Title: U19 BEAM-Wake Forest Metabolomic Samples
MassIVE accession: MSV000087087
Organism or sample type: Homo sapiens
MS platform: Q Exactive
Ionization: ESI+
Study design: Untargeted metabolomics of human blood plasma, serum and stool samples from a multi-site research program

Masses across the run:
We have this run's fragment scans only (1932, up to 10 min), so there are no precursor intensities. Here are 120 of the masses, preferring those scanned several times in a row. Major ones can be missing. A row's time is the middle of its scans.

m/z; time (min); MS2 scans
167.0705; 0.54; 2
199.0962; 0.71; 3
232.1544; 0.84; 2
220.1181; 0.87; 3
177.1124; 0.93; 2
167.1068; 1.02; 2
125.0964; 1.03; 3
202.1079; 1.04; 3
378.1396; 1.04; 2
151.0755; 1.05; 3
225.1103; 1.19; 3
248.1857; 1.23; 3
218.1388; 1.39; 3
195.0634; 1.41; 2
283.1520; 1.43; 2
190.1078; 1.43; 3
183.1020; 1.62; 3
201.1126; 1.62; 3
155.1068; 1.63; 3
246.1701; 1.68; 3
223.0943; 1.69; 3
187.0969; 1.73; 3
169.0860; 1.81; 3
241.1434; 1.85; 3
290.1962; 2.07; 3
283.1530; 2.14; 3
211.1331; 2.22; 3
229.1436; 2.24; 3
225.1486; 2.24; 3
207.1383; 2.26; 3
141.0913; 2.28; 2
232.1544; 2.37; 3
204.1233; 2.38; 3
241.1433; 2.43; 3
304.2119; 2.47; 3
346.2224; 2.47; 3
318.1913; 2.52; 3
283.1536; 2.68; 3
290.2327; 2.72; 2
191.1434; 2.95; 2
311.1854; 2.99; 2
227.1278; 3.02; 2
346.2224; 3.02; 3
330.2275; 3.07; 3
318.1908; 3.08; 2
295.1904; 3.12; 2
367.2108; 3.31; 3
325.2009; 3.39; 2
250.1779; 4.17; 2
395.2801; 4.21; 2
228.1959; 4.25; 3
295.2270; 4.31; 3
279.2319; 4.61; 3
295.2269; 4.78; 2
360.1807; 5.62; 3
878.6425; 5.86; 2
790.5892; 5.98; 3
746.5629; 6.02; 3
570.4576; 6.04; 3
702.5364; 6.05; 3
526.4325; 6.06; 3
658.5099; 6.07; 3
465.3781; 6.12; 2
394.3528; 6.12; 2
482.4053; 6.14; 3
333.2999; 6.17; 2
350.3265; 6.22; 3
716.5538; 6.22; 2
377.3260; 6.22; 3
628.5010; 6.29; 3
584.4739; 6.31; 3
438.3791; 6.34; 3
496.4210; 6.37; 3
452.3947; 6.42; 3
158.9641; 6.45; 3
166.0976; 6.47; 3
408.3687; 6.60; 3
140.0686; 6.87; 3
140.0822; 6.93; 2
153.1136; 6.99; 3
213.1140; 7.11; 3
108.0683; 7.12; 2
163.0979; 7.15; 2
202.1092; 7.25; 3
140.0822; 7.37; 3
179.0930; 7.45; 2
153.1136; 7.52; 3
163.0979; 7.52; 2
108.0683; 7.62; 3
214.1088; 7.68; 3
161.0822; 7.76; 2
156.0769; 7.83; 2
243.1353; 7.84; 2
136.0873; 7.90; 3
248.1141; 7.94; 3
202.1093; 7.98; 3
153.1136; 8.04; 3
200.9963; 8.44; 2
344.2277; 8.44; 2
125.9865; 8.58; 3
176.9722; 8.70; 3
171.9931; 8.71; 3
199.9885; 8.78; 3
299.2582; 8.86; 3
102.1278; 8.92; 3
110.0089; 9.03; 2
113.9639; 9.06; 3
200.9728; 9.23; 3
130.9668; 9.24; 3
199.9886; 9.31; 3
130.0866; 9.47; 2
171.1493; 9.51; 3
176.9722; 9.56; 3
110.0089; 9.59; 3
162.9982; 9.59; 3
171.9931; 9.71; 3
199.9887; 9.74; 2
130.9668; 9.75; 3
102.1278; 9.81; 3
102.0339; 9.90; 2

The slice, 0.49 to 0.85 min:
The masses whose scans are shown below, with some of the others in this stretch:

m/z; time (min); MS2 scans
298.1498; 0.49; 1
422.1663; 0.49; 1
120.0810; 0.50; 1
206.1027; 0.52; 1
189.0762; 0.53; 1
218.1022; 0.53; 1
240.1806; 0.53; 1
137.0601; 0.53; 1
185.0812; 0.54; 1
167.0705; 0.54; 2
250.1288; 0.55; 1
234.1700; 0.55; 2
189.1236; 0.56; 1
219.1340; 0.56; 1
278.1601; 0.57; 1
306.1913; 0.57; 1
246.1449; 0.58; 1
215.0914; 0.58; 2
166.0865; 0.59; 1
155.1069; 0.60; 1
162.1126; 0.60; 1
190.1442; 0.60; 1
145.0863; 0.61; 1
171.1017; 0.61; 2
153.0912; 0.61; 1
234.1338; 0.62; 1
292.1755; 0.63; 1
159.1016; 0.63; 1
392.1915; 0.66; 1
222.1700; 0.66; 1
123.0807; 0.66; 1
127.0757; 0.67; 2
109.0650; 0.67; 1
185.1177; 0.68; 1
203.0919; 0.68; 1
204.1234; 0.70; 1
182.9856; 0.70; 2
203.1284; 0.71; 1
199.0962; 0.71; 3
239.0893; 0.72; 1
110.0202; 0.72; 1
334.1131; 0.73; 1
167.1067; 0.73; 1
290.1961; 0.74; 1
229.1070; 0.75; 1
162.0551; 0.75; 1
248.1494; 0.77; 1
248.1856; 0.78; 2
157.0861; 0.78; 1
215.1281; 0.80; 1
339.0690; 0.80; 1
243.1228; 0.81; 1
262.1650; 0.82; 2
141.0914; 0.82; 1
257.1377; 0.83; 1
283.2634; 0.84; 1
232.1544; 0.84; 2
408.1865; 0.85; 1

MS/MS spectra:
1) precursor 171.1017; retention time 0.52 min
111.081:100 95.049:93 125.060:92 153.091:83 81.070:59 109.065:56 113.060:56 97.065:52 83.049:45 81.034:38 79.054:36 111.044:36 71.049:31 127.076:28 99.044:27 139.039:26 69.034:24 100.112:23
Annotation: Ion C9H15O3+, likely [M+H]+ of C9H14O3; structure open. Estimated probability 0.97.
Peak formulas, by exact mass: 69.034: C4H5O+ | 71.049: C4H7O+ | 79.054: C6H7+ | 81.034: C5H5O+ | 81.070: C6H9+ | 83.049: C5H7O+ | 95.049: C6H7O+ | 97.065: C6H9O+ | 99.044: C5H7O2+ | 109.065: C7H9O+ | 111.044: C6H7O2+ | 111.081: C7H11O+ | 113.060: C6H9O2+ | 125.060: C7H9O2+ | 127.076: C7H11O2+ | 153.091: C9H13O2+

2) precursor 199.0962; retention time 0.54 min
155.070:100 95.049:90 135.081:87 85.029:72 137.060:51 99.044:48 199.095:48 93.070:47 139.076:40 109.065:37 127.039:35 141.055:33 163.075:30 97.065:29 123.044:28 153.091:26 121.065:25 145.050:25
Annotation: Level 4: C10H14O4 | [M+H]+.
Peak formulas, by exact mass: 85.029: C4H5O2+ | 93.070: C7H9+ | 95.049: C6H7O+ | 97.065: C6H9O+ | 99.044: C5H7O2+ | 109.065: C7H9O+ | 121.065: C8H9O+ | 123.044: C7H7O2+ | 127.039: C6H7O3+ | 135.081: C9H11O+ | 137.060: C8H9O2+ | 139.076: C8H11O2+ | 141.055: C7H9O3+ | 145.050: C6H9O4+ | 153.091: C9H13O2+ | 155.070: C8H11O3+ | 163.075: C10H11O2+ | 199.095: precursor

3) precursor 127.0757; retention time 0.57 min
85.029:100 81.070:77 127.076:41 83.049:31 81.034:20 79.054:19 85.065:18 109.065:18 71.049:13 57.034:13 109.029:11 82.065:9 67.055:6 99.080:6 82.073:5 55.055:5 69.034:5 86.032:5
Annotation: Ion formula C7H11O2+; adduct and structure open. Estimated probability 1.00.
Peak formulas, by exact mass: 55.055: C4H7+ | 57.034: C3H5O+ | 67.055: C5H7+ | 69.034: C4H5O+ | 71.049: C4H7O+ | 79.054: C6H7+ | 81.034: C5H5O+ | 81.070: C6H9+ | 83.049: C5H7O+ | 85.029: C4H5O2+ | 85.065: C5H9O+ | 99.080: C6H11O+ | 109.065: C7H9O+ | 127.076: precursor

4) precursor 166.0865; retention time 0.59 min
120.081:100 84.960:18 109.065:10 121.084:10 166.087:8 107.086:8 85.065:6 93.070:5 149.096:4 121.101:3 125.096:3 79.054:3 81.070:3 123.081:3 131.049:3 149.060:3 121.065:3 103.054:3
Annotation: Ion formula C9H12NO2+; adduct and structure open. Estimated probability 1.00.
Peak formulas, by exact mass: 85.065: C5H9O+ | 93.070: C7H9+ | 107.086: C8H11+ | 109.065: C7H9O+ | 120.081: C8H10N+ | 166.087: precursor

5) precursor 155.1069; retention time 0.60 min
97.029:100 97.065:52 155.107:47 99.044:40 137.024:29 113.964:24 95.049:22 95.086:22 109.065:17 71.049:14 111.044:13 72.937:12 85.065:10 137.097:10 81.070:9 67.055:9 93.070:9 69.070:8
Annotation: Ion formula C9H15O2+; adduct and structure open. Estimated probability 1.00.
Peak formulas, by exact mass: 67.055: C5H7+ | 69.070: C5H9+ | 71.049: C4H7O+ | 81.070: C6H9+ | 85.065: C5H9O+ | 93.070: C7H9+ | 95.049: C6H7O+ | 95.086: C7H11+ | 97.029: C5H5O2+ | 97.065: C6H9O+ | 99.044: C5H7O2+ | 109.065: C7H9O+ | 111.044: C6H7O2+ | 137.097: C9H13O+ | 155.107: precursor

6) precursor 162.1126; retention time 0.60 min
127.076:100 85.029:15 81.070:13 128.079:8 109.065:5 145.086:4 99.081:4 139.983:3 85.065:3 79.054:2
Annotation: Level 3: related to the [M+NH4]+ ion of gamma-Octanolactone, CCCCC1CCC(=O)O1, with +O -CH2 (+1.9793 Da). 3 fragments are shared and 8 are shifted. That gives C7H12O3 ([M+NH4]+). Treat the relationship as a lead only.
Peak formulas, by exact mass: 79.054: C6H7+ | 81.070: C6H9+ | 85.029: C4H5O2+ | 85.065: C5H9O+ | 99.081: C6H11O+ | 109.065: C7H9O+ | 127.076: C7H11O2+ | 145.086: C7H13O3+

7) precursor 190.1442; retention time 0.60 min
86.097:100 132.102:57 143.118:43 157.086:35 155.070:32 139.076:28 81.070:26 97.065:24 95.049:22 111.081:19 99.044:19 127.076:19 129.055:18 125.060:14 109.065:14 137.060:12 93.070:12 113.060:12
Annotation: Ion C9H20NO3+, likely [M+H]+ of C9H19NO3; structure open. A better scan would help confirm this. Estimated probability 0.76.
Peak formulas, by exact mass: 81.070: C6H9+ | 86.097: C5H12N+ | 93.070: C7H9+ | 95.049: C6H7O+ | 97.065: C6H9O+ | 99.044: C5H7O2+ | 109.065: C7H9O+ | 111.081: C7H11O+ | 113.060: C6H9O2+ | 127.076: C7H11O2+ | 132.102: C6H14NO2+

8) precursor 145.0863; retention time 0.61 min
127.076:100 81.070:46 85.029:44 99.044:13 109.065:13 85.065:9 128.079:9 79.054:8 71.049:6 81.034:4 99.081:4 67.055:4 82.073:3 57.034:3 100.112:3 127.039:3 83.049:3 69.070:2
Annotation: Elutes with scan 6, and together they fit one molecule, C7H12O3, as [M+NH4]+ there and [M+H]+ here. That would make the ion C7H13O3+.
Peak formulas, by exact mass: 71.049: C4H7O+ | 79.054: C6H7+ | 81.034: C5H5O+ | 81.070: C6H9+ | 85.029: C4H5O2+ | 85.065: C5H9O+ | 99.044: C5H7O2+ | 99.081: C6H11O+ | 109.065: C7H9O+ | 127.076: C7H11O2+
Candidates for C7H12O3 [M+H]+, with the chance of each: 3-(oxolan-2-yl)propanoic acid, O=C(O)CCC1CCCO1 (0.06) | 5-(2-hydroxypropyl)oxolan-2-one, CC(O)CC1CCC(=O)O1 (0.04) | other (0.90)

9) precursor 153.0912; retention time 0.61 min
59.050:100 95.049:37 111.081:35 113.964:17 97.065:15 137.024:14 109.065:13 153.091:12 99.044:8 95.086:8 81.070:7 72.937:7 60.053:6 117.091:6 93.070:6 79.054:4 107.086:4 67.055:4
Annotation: Appears at about the same time as scan 1, and together they fit one molecule, C9H14O3, as [M+H]+ there and [M+H-H2O]+ here. So this ion is probably C9H13O2+.
Peak formulas, by exact mass: 59.050: C3H7O+ | 79.054: C6H7+ | 81.070: C6H9+ | 93.070: C7H9+ | 95.049: C6H7O+ | 95.086: C7H11+ | 97.065: C6H9O+ | 99.044: C5H7O2+ | 107.086: C8H11+ | 109.065: C7H9O+ | 111.081: C7H11O+ | 153.091: precursor

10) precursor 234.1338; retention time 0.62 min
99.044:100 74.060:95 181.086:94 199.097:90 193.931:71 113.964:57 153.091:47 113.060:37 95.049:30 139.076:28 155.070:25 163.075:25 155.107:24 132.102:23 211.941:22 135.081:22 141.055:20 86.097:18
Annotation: Ion formula C10H20NO5+; adduct and structure open. Estimated probability 0.99.
Peak formulas, by exact mass: 95.049: C6H7O+ | 99.044: C5H7O2+ | 113.060: C6H9O2+ | 135.081: C9H11O+ | 139.076: C8H11O2+ | 141.055: C7H9O3+ | 153.091: C9H13O2+ | 155.070: C8H11O3+ | 155.107: C9H15O2+ | 163.075: C10H11O2+ | 181.086: C10H13O3+ | 199.097: C10H15O4+

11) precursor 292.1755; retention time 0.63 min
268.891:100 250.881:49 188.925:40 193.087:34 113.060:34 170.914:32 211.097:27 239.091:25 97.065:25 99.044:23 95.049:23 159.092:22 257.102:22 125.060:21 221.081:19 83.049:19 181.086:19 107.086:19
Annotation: Ion formula probably C13H26NO6+. The call may need more than this one scan. Estimated probability 0.61.
Peak formulas, by exact mass: 83.049: C5H7O+ | 95.049: C6H7O+ | 97.065: C6H9O+ | 99.044: C5H7O2+ | 107.086: C8H11+ | 113.060: C6H9O2+ | 125.060: C7H9O2+ | 181.086: C10H13O3+ | 193.087: C11H13O3+ | 211.097: C11H15O4+

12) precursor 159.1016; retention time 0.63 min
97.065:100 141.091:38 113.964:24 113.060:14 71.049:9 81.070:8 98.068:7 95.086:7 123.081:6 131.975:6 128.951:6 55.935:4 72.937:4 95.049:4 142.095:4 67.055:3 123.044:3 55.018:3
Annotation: Ion formula C8H15O3+; adduct and structure open. Estimated probability 0.99.
Peak formulas, by exact mass: 71.049: C4H7O+ | 81.070: C6H9+ | 95.086: C7H11+ | 97.065: C6H9O+ | 113.060: C6H9O2+ | 141.091: C8H13O2+

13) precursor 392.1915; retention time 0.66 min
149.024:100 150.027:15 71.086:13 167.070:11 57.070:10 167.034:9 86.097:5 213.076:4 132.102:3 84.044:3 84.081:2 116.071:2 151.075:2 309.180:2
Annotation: Ion formula probably C17H30NO9+. The call may need more than this one scan. Estimated probability 0.59.
Peak formulas, by exact mass: 57.070: C4H9+ | 71.086: C5H11+ | 149.024: C8H5O3+ | 167.034: C8H7O4+ | 167.070: C9H11O3+

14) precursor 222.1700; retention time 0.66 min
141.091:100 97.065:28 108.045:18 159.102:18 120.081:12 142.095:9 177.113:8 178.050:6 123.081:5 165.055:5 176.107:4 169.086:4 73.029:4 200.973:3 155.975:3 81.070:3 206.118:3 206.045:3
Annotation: Ion C10H24NO4+, likely [M+NH4]+ of C10H20O4; structure open. Estimated probability 0.94.
Peak formulas, by exact mass: 97.065: C6H9O+ | 141.091: C8H13O2+ | 159.102: C8H15O3+ | 177.113: C8H17O4+

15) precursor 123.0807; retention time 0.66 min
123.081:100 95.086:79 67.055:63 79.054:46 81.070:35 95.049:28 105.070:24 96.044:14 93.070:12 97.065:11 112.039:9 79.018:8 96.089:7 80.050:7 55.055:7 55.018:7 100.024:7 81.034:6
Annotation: Ion formula C8H11O+; adduct and structure open. May be an in-source fragment. Estimated probability 1.00.
Peak formulas, by exact mass: 55.018: C3H3O+ | 55.055: C4H7+ | 67.055: C5H7+ | 79.018: C5H3O+ | 79.054: C6H7+ | 81.034: C5H5O+ | 81.070: C6H9+ | 93.070: C7H9+ | 95.049: C6H7O+ | 95.086: C7H11+ | 97.065: C6H9O+ | 105.070: C8H9+

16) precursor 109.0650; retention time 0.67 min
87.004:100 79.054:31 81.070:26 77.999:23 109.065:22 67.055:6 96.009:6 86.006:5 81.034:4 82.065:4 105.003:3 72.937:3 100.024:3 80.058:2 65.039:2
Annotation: Comes out with scan 6, and the two masses fit one molecule, C7H12O3, as [M+NH4]+ there and [M+H-2H2O]+ here. The ion is then C7H9O+.

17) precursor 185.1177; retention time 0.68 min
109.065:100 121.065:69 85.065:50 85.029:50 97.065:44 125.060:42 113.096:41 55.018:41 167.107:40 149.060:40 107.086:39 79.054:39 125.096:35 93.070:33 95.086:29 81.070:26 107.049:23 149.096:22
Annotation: Ion formula C10H17O3+; adduct and structure open. Estimated probability 0.98.
Peak formulas, by exact mass: 55.018: C3H3O+ | 79.054: C6H7+ | 81.070: C6H9+ | 85.029: C4H5O2+ | 85.065: C5H9O+ | 93.070: C7H9+ | 95.086: C7H11+ | 97.065: C6H9O+ | 107.049: C7H7O+ | 107.086: C8H11+ | 109.065: C7H9O+ | 113.096: C7H13O+ | 121.065: C8H9O+ | 125.060: C7H9O2+ | 125.096: C8H13O+ | 149.096: C10H13O+ | 167.107: C10H15O2+

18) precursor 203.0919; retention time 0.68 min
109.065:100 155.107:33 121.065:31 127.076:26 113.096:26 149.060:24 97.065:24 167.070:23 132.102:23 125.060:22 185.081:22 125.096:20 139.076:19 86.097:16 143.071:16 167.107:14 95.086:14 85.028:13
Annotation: Losses from the precursor: H2O to 185.081, 2 H2O to 167.070, 3 H2O to 149.060, CH2O2 + H2O to 139.076. Low-mass fragments fit 155.107 C9H15O2+, 143.071 C7H11O3+, 139.076 C8H11O2+, 127.076 C7H11O2+, 125.096 C8H13O+, 125.060 C7H9O2+, 113.096 C7H13O+, 109.065 C7H9O+, 97.065 C6H9O+, 95.086 C7H11+, 85.028 C4H5O2+. No confident formula. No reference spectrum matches.

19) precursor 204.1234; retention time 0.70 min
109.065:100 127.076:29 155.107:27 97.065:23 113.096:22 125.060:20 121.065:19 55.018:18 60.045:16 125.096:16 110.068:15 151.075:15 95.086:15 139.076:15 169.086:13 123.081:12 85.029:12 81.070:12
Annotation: Ion formula C9H18NO4+; adduct and structure open. Estimated probability 0.99.
Peak formulas, by exact mass: 55.018: C3H3O+ | 60.045: C2H6NO+ | 81.070: C6H9+ | 85.029: C4H5O2+ | 95.086: C7H11+ | 97.065: C6H9O+ | 109.065: C7H9O+ | 113.096: C7H13O+ | 121.065: C8H9O+ | 125.060: C7H9O2+ | 125.096: C8H13O+ | 127.076: C7H11O2+ | 139.076: C8H11O2+ | 151.075: C9H11O2+ | 169.086: C9H13O3+

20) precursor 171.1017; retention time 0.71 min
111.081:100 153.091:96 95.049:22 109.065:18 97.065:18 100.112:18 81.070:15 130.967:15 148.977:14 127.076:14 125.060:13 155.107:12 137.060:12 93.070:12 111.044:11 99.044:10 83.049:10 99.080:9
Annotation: Ion C9H15O3+, likely [M+H]+ of C9H14O3; structure open. Estimated probability 0.82.
Peak formulas, by exact mass: 81.070: C6H9+ | 83.049: C5H7O+ | 93.070: C7H9+ | 95.049: C6H7O+ | 97.065: C6H9O+ | 99.044: C5H7O2+ | 99.080: C6H11O+ | 109.065: C7H9O+ | 111.044: C6H7O2+ | 111.081: C7H11O+ | 125.060: C7H9O2+ | 127.076: C7H11O2+ | 137.060: C8H9O2+ | 153.091: C9H13O2+

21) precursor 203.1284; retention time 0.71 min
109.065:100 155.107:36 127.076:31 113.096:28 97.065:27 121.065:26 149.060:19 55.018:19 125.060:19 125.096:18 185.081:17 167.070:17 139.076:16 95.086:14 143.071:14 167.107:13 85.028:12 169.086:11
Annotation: Ion C10H19O4+, likely [M+H]+ of C10H18O4; structure open. Estimated probability 0.88.
Peak formulas, by exact mass: 55.018: C3H3O+ | 85.028: C4H5O2+ | 95.086: C7H11+ | 97.065: C6H9O+ | 109.065: C7H9O+ | 113.096: C7H13O+ | 121.065: C8H9O+ | 125.060: C7H9O2+ | 125.096: C8H13O+ | 127.076: C7H11O2+ | 139.076: C8H11O2+ | 143.071: C7H11O3+ | 155.107: C9H15O2+ | 167.107: C10H15O2+ | 169.086: C9H13O3+

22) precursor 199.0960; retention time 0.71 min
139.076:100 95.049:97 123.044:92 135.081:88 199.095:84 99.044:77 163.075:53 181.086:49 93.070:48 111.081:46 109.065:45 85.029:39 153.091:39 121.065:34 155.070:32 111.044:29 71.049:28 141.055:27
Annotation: Losses from the precursor: H2O to 181.086, 2 H2O to 163.075, C2H4O2 to 139.076, CH2O2 + H2O to 135.081. Tentative formulas, best first: C10H15O4+, score 0.89. The first would be C10H14O4 as [M+H]+. If C10H15O4+: assigned ions: 181.086 C10H13O3+, 163.075 C10H11O2+, 155.070 C8H11O3+, 153.091 C9H13O2+, 141.055 C7H9O3+, 139.076 C8H11O2+, 135.081 C9H11O+, 123.044 C7H7O2+, 121.065 C8H9O+, 111.081 C7H11O+, 111.044 C6H7O2+, 109.065 C7H9O+, 99.044 C5H7O2+, 95.049 C6H7O+, 93.070 C7H9+, 85.029 C4H5O2+, 71.049 C4H7O+. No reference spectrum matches. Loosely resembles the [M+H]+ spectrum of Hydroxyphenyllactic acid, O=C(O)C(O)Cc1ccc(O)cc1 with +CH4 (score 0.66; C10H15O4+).

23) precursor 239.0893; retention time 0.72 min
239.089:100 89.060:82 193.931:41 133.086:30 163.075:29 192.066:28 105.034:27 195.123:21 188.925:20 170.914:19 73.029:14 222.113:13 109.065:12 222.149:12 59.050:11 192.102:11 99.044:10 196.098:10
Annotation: Ion C10H16NaO5+, likely [M+Na]+ of C10H16O5; structure open. This ion alone may not settle the call. Estimated probability 0.75.
Peak formulas, by exact mass: 59.050: C3H7O+ | 73.029: C3H5O2+ | 89.060: C4H9O2+ | 99.044: C5H7O2+ | 105.034: C7H5O+ | 109.065: C7H9O+ | 133.086: C6H13O3+ | 163.075: C10H11O2+ | 239.089: precursor

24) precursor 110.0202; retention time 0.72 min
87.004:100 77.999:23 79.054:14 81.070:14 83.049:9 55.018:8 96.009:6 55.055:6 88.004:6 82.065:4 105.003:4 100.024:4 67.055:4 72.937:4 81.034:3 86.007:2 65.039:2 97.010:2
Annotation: Reads as inorganic or metal-containing ion. A better scan would help confirm this. Estimated probability 0.89.

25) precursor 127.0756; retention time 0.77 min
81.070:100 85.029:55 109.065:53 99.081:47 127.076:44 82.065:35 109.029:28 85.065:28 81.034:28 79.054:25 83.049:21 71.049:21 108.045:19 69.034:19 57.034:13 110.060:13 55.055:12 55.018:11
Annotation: Comes out with scan 6, and the two masses fit one molecule, C7H12O3, as [M+NH4]+ there and [M+H-H2O]+ here. So this ion is probably C7H11O2+.
Peak formulas, by exact mass: 55.018: C3H3O+ | 55.055: C4H7+ | 57.034: C3H5O+ | 69.034: C4H5O+ | 71.049: C4H7O+ | 79.054: C6H7+ | 81.034: C5H5O+ | 81.070: C6H9+ | 83.049: C5H7O+ | 85.029: C4H5O2+ | 85.065: C5H9O+ | 99.081: C6H11O+ | 109.065: C7H9O+ | 127.076: precursor

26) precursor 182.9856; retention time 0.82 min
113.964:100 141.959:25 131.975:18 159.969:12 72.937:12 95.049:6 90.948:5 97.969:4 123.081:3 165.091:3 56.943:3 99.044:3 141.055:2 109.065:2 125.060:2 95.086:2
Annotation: Reads as inorganic or metal-containing ion. Estimated probability 0.80.

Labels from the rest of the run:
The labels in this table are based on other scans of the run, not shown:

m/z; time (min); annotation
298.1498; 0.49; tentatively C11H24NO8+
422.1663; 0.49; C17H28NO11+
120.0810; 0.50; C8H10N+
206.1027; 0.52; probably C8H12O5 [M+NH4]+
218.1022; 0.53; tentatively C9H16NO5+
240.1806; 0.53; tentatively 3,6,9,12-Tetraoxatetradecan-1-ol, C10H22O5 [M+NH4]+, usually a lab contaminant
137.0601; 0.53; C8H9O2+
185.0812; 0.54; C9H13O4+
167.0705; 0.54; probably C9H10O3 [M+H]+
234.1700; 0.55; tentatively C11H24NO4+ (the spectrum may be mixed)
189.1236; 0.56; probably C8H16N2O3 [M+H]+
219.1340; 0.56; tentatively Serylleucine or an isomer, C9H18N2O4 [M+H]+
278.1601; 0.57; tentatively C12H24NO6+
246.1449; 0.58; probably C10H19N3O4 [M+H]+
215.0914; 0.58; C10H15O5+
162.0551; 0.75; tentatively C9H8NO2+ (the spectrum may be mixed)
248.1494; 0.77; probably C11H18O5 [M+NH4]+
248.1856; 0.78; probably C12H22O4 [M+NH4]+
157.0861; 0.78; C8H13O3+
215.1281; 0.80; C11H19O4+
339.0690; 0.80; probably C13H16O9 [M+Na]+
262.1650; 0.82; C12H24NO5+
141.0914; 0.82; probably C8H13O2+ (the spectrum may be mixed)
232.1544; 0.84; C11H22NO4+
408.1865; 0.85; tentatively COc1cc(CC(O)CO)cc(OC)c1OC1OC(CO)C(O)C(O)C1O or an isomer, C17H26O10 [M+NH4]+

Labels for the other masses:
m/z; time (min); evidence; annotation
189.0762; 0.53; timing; probably [M+H]+ of the molecule that gives 206.1027 (C8H12O5)
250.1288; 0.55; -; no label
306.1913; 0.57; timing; probably [2M+NH4]+ of the molecule that gives 145.0863 (C7H12O3)
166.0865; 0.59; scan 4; C9H12NO2+
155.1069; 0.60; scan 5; C9H15O2+
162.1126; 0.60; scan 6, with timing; probably [M+NH4]+ of the molecule that gives 145.0863 (C7H12O3)
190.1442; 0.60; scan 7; probably C9H19NO3 [M+H]+
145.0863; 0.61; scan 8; probably C7H12O3 [M+H]+
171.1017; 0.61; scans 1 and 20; probably C9H14O3 [M+H]+
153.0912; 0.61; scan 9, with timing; probably [M+H-H2O]+ of the molecule that gives 171.1017 (C9H14O3)
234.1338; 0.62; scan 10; C10H20NO5+
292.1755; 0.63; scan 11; tentatively C13H26NO6+
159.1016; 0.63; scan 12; C8H15O3+
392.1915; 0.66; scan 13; tentatively C17H30NO9+
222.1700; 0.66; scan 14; probably C10H20O4 [M+NH4]+
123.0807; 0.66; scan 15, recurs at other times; C8H11O+ (perhaps background, or a peak's tail)
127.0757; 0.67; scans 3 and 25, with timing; probably [M+H-H2O]+ of the molecule that gives 145.0863 (C7H12O3)
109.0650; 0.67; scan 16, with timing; probably [M+H-2H2O]+ of the molecule that gives 145.0863 (C7H12O3)
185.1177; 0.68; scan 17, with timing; probably [M+H-H2O]+ of the molecule that gives 203.1284 (C10H18O4)
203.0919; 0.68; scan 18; no label
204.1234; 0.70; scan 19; C9H18NO4+
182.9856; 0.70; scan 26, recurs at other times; probably an inorganic or metal-containing ion (perhaps background, or a peak's tail)
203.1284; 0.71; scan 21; probably C10H18O4 [M+H]+
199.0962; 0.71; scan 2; probably C10H14O4 [M+H]+
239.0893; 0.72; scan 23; probably C10H16O5 [M+Na]+
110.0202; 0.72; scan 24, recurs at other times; probably an inorganic or metal-containing ion (perhaps background, or a peak's tail)
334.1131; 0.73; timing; probably [M+NH4]+ of the molecule that gives 339.0690 (C13H16O9)
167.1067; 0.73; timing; probably [M+H-2H2O]+ of the molecule that gives 203.1284 (C10H18O4)
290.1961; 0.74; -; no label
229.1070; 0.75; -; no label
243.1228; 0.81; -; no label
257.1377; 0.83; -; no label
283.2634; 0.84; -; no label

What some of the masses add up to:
- At 0.52 min, 2 masses probably come from one molecule, C8H12O5: 206.1027 [M+NH4]+ and 189.0762 [M+H]+.
- At 0.61 min, 5 masses probably come from one molecule, C7H12O3: 145.0863 [M+H]+, 162.1126 [M+NH4]+, 127.0757 [M+H-H2O]+, 109.0650 [M+H-2H2O]+ and 306.1913 [2M+NH4]+.
- At 0.61 min, 2 masses probably come from one molecule, C9H14O3: 171.1017 [M+H]+ and 153.0912 [M+H-H2O]+.
- At 0.71 min, 3 masses probably come from one molecule, C10H18O4: 203.1284 [M+H]+, 185.1177 [M+H-H2O]+ and 167.1067 [M+H-2H2O]+.
- At 0.80 min, 2 masses probably come from one molecule, C13H16O9: 339.0690 [M+Na]+ and 334.1131 [M+NH4]+.